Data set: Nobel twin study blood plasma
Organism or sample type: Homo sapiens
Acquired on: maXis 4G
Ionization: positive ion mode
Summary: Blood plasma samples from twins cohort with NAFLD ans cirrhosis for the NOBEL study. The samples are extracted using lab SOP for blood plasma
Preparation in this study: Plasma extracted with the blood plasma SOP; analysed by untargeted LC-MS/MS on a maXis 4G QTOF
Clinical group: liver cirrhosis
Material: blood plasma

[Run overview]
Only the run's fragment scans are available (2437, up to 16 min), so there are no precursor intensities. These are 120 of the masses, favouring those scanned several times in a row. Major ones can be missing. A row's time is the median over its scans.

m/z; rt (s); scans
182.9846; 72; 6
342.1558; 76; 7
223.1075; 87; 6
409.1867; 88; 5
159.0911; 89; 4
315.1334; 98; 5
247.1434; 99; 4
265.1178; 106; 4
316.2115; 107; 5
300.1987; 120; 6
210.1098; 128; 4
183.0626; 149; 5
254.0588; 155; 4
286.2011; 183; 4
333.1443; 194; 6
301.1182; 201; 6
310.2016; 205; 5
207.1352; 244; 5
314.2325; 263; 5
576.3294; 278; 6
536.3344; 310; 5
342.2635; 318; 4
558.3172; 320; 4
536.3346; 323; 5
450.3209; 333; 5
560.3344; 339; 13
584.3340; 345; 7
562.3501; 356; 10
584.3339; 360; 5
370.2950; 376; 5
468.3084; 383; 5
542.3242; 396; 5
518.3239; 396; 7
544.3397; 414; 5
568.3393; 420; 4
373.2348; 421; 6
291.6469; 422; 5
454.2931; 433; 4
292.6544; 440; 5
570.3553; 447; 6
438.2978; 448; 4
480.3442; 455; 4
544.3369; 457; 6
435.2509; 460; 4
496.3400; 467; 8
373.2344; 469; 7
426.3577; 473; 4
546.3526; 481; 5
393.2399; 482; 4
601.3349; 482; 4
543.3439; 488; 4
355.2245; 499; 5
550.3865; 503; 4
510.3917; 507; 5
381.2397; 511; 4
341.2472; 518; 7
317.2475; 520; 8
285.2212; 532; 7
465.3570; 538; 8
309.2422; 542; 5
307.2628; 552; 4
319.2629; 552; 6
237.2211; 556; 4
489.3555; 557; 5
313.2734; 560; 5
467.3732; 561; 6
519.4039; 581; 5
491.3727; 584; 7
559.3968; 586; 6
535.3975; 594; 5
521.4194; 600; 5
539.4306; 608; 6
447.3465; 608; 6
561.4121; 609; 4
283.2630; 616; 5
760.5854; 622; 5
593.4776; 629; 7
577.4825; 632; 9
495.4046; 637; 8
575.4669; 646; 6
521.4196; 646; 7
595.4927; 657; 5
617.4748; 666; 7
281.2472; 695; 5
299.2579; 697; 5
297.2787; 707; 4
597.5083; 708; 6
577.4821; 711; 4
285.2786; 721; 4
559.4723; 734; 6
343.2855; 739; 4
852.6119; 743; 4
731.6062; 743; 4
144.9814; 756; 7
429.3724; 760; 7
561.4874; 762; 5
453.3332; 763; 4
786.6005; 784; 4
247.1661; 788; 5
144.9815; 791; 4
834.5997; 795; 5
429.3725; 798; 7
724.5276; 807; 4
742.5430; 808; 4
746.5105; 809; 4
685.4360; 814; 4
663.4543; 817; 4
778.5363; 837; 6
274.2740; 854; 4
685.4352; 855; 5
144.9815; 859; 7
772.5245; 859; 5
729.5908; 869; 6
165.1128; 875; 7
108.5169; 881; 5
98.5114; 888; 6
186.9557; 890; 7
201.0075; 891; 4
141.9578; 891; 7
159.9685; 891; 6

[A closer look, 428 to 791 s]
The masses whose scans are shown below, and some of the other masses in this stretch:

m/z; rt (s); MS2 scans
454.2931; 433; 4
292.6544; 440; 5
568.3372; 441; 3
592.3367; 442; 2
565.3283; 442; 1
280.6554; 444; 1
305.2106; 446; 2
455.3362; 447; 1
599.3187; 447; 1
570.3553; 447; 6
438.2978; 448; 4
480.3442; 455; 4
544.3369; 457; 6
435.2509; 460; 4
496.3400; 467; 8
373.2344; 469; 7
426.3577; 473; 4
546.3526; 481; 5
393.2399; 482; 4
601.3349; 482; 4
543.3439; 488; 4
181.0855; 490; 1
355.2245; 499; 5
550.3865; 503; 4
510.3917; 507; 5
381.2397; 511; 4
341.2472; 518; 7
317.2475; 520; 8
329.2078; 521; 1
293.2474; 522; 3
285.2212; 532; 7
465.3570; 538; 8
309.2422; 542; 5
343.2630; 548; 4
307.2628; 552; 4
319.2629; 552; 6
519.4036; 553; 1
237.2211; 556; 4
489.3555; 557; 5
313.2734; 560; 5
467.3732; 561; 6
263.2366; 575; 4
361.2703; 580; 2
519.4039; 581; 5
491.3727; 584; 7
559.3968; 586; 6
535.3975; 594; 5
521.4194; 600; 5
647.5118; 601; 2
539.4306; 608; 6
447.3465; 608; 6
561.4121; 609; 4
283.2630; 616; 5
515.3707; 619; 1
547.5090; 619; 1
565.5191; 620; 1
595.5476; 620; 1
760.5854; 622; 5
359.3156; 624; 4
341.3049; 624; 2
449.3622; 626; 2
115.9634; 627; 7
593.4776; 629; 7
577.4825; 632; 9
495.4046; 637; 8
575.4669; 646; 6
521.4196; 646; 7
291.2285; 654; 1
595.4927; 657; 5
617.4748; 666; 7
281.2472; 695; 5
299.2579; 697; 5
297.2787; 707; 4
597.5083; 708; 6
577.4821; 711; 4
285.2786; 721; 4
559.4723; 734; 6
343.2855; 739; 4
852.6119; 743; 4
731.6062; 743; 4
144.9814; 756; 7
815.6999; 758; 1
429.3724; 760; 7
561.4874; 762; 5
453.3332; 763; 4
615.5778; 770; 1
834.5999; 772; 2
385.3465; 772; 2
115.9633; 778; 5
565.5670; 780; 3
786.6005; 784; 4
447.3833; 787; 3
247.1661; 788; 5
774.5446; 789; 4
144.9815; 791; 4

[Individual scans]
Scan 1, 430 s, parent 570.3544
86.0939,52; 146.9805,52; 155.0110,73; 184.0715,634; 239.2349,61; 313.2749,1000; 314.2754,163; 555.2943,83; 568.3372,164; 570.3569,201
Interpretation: Tentatively the lipid LPC 22:5 (C30H52NO7P, [M+H]+). Confidence 0.55.

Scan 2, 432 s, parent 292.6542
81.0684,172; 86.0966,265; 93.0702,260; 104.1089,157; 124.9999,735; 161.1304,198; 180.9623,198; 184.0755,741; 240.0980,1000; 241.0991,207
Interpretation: Low-mass fragments fit 86.0966 C5H12N+.

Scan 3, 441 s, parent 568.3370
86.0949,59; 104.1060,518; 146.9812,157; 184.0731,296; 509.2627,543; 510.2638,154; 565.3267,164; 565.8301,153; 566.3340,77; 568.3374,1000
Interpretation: Tentatively the lipid LPC 20:3 (C28H52NO7P, [M+Na]+). This scan alone may not settle the call. Confidence 0.60.

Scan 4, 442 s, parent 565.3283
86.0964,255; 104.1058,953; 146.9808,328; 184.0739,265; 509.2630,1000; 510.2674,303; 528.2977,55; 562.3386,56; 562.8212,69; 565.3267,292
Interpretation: Precursor loses C4H8 to 509.2630. Low-mass fragments fit 104.1058 C5H14NO+, 86.0964 C5H12N+. Often a marker: 104.1058 (choline); isomers are possible.

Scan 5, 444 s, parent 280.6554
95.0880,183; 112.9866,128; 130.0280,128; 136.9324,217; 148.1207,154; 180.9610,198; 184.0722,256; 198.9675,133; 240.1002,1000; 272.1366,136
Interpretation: Reads as inorganic or metal-containing ion. This scan alone may not settle the call. Confidence 0.74.

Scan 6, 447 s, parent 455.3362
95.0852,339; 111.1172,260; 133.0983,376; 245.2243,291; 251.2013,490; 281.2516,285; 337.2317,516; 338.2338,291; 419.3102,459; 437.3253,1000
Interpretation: Tentative composition C26H47O6+. Much of the strong signal is not assigned to this ion.

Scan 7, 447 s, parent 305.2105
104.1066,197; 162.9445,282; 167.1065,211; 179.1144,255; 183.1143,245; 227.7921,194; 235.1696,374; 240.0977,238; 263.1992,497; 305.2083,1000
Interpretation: Tentative composition C19H29O3+. Much of the strong signal is not assigned to this ion.

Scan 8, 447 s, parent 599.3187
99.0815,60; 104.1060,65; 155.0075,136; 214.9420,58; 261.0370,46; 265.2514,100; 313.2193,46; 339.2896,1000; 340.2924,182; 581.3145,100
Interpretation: Tentative composition C27H52O12P+.

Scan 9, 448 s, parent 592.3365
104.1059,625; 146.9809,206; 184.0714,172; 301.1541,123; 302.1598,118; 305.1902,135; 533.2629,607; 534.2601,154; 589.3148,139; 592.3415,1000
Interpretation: Ranked ion formulas (unconfirmed): C30H52NNaO7P+ 0.19. Precursor loses C3H9N to 533.2629. Low-mass fragments fit 104.1059 C5H14NO+. Often a marker: 104.1059 (choline); isomers are possible.

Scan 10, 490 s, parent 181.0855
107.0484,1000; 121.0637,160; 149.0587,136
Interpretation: Ion C10H13O3+, likely [M+H]+ of C10H12O3; structure open. Confidence 0.98.
Candidates for C10H12O3 [M+H]+, with the chance of each:
- Methyl 3-(4-hydroxyphenyl)propionate, COC(=O)CCc1ccc(O)cc1 (0.49)
- not listed (0.51)

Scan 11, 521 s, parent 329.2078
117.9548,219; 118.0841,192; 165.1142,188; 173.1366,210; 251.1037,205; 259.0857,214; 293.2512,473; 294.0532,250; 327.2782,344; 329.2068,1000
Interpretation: No annotation.

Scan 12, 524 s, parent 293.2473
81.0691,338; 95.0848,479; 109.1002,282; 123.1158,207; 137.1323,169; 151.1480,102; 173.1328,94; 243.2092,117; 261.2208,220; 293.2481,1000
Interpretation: Level 3: C19H32O2 | [M+H]+ | FA 18:3 methyl ester or isomer. Class: fatty acid ester.

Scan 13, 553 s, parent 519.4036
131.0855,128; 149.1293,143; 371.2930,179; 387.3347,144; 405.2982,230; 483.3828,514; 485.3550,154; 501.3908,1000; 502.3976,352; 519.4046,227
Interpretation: Ion formula C32H55O5+; adduct and structure open. Confidence 0.95.

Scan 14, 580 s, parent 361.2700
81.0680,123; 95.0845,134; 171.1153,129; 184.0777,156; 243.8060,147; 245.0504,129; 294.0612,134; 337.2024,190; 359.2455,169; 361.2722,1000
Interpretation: Low-mass fragments fit 95.0845 C7H11+.

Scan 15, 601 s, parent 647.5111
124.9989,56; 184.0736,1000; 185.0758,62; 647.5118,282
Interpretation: Ion formula C35H72N2O6P+; adduct and structure open. This scan alone may not settle the call.

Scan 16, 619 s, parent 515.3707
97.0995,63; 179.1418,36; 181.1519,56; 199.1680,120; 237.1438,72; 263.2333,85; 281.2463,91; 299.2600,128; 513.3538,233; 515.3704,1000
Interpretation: Tentative composition C30H52NaO5+. This ion alone may not settle the call.

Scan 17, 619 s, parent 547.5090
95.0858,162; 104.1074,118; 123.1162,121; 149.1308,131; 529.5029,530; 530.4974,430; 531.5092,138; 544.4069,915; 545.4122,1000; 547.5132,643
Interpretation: Low-mass fragments fit 123.1162 C9H15+, 95.0858 C7H11+.

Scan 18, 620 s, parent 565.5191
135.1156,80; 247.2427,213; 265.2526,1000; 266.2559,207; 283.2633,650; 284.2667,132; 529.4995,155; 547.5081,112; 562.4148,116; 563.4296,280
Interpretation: Tentative composition C36H69O4+. This scan alone may not settle the call.

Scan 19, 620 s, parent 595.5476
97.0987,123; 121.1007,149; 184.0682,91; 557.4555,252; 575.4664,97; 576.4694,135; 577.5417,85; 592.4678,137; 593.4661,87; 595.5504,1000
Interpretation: Low-mass fragments fit 121.1007 C9H13+.

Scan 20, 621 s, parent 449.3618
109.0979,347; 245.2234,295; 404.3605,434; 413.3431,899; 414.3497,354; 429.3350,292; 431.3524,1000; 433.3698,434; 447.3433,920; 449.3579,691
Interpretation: Ion formula C28H49O4+; adduct and structure open.

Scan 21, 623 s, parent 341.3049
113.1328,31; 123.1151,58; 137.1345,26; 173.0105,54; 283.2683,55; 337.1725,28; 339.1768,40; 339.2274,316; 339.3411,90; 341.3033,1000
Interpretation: Ion formula C21H41O3+; adduct and structure open. This scan alone may not settle the call.

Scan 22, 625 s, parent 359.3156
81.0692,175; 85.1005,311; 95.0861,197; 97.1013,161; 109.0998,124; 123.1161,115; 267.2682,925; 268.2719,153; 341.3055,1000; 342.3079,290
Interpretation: Probably MG 18:0, C21H42O4, as [M+H]+. Confidence 0.76.

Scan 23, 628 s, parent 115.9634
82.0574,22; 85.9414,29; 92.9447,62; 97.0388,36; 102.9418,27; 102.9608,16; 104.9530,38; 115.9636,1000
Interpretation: Reads as inorganic or metal-containing ion. This scan alone may not settle the call. Confidence 0.75.

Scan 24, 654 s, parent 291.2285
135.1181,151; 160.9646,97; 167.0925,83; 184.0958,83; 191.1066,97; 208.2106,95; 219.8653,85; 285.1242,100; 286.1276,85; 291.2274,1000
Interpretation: Ion formula C17H32NaO2+; adduct and structure open. This ion alone may not settle the call.

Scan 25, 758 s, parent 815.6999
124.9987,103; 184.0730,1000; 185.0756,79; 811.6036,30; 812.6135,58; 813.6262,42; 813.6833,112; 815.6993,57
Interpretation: Level 3: SM 42:1;O2 | C47H95N2O6P | [M+H]+.

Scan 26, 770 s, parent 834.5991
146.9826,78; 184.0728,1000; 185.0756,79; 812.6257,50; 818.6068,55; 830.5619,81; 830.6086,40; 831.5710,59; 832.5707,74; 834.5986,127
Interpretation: Probably PC 40:6, C48H84NO8P, as [M+H]+. Confidence 0.86.

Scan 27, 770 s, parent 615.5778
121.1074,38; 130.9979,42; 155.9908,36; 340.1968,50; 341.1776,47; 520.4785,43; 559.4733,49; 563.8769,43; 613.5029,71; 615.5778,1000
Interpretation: Tentative composition C38H76N2NaO2+. This ion alone may not settle the call.

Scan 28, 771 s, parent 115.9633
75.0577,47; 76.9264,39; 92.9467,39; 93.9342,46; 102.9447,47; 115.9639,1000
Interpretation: Reads as inorganic or metal-containing ion. Confidence 0.65.

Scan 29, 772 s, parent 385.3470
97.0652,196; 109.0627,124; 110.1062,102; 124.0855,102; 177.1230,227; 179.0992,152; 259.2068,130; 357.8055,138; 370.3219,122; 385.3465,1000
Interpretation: Tentative composition C27H45O+. This scan alone may not settle the call.

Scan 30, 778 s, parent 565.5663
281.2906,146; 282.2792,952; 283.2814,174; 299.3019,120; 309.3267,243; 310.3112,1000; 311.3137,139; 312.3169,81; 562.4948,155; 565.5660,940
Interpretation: Ion formula C36H73N2O2+; adduct and structure open. This scan alone may not settle the call.

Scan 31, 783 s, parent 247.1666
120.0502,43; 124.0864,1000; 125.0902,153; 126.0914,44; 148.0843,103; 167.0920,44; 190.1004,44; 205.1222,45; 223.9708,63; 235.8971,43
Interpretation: Ion formula C12H19N6+; adduct and structure open. This scan alone may not settle the call. Confidence 0.96.

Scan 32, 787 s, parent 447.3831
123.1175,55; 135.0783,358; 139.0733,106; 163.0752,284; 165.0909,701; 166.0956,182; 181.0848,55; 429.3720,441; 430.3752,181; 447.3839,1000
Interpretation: Ion C29H51O3+, likely [M+H]+ of C29H50O3; structure open. Confidence 0.84. Likely class: Prenol lipids. This scan alone may not settle the call.
Candidates for C29H50O3 [M+H]+, with the chance of each:
- Tocopherylquinone, CC1=C(C)C(=O)C(CCC(C)(O)CCCC(C)CCCC(C)CCCC(C)C)=C(C)C1=O (0.41)
- Cc1c(O)c(C)c2c(c1CO)OC(C)(CCCC(C)CCCC(C)CCCC(C)C)CC2 (0.09)
- 13-hydroxy-alpha-tocopherol, Cc1c(C)c2c(c(C)c1O)CCC(C)(CCCC(C)CCCC(C)CCCC(C)CO)O2 (0.04)
- Cc1c(C)c2c(c(C)c1O)CCC(C)(CCCC(C)CC(O)CC(C)CCCC(C)C)O2 (0.03)
- not listed (0.43)

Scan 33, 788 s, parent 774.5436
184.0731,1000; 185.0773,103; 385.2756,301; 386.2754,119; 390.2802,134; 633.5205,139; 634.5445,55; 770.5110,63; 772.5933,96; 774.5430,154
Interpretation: Tentative composition C45H77NO7P+. Confidence 0.80. Likely class: Glycerophospholipids.

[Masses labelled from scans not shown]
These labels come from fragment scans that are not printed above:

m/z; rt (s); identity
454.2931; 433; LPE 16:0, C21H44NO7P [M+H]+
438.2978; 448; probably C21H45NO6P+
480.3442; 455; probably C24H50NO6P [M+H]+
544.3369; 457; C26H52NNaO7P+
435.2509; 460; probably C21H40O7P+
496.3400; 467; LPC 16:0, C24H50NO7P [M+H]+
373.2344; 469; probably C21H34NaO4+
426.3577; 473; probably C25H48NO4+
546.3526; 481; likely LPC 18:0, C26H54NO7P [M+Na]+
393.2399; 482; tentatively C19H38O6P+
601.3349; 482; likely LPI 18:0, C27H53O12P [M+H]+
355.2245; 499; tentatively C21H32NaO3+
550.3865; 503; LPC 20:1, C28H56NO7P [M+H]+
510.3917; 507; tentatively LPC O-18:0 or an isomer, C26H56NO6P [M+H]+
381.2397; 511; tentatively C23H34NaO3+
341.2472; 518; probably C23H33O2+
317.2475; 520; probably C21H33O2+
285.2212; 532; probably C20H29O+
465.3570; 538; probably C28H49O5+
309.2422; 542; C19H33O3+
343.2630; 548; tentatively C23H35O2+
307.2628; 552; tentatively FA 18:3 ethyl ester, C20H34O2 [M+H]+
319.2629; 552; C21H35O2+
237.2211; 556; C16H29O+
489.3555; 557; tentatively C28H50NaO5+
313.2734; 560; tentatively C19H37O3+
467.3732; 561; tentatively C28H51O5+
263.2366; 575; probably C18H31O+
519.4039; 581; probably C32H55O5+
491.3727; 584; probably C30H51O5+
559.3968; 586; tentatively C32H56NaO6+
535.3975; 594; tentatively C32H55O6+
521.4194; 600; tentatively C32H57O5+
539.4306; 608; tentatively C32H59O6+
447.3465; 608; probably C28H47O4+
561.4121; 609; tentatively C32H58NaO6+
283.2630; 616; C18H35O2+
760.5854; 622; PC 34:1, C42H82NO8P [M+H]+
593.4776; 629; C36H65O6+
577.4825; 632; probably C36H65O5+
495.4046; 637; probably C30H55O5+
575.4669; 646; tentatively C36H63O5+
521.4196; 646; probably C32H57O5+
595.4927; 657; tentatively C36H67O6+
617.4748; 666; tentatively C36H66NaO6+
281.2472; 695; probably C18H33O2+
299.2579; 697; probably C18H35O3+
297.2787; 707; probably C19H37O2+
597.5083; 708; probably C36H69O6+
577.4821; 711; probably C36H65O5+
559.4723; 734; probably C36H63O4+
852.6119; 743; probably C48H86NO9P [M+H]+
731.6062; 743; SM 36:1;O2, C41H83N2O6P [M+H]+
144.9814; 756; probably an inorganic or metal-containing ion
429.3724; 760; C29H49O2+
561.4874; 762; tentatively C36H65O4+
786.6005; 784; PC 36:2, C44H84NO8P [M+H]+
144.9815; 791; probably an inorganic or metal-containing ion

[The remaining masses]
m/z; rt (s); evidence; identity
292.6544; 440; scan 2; unknown
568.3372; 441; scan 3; tentatively LPC 20:3, C28H52NO7P [M+Na]+
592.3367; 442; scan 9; unknown
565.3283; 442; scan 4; unknown
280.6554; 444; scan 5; probably an inorganic or metal-containing ion
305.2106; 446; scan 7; tentatively C19H29O3+ (the spectrum may be mixed)
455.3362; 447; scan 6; tentatively C26H47O6+ (the spectrum may be mixed)
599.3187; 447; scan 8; tentatively C27H52O12P+
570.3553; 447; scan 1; tentatively LPC 22:5, C30H52NO7P [M+H]+
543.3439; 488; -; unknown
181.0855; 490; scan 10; probably C10H12O3 [M+H]+
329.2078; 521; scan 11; unknown
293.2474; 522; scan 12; tentatively FA 18:3 methyl ester or an isomer, C19H32O2 [M+H]+
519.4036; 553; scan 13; C32H55O5+
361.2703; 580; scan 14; unknown
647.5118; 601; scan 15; probably C35H72N2O6P+
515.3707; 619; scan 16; tentatively C30H52NaO5+
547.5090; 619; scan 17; unknown
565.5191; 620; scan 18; tentatively C36H69O4+
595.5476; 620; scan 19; unknown
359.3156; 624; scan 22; likely MG 18:0, C21H42O4 [M+H]+
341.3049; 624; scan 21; probably C21H41O3+
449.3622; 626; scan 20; probably C28H49O4+
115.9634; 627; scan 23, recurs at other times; probably an inorganic or metal-containing ion (perhaps background, or a peak's tail)
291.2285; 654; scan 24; probably C17H32NaO2+
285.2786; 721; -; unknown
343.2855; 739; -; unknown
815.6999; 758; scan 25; SM 42:1;O2, C47H95N2O6P [M+H]+
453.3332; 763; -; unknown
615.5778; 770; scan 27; tentatively C38H76N2NaO2+
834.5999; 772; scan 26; likely PC 40:6, C48H84NO8P [M+H]+
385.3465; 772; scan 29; tentatively C27H45O+
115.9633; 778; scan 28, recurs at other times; probably an inorganic or metal-containing ion (perhaps background, or a peak's tail)
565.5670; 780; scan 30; probably C36H73N2O2+
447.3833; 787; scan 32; probably C29H50O3 [M+H]+
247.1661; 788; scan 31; probably C12H19N6+
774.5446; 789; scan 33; tentatively C45H77NO7P+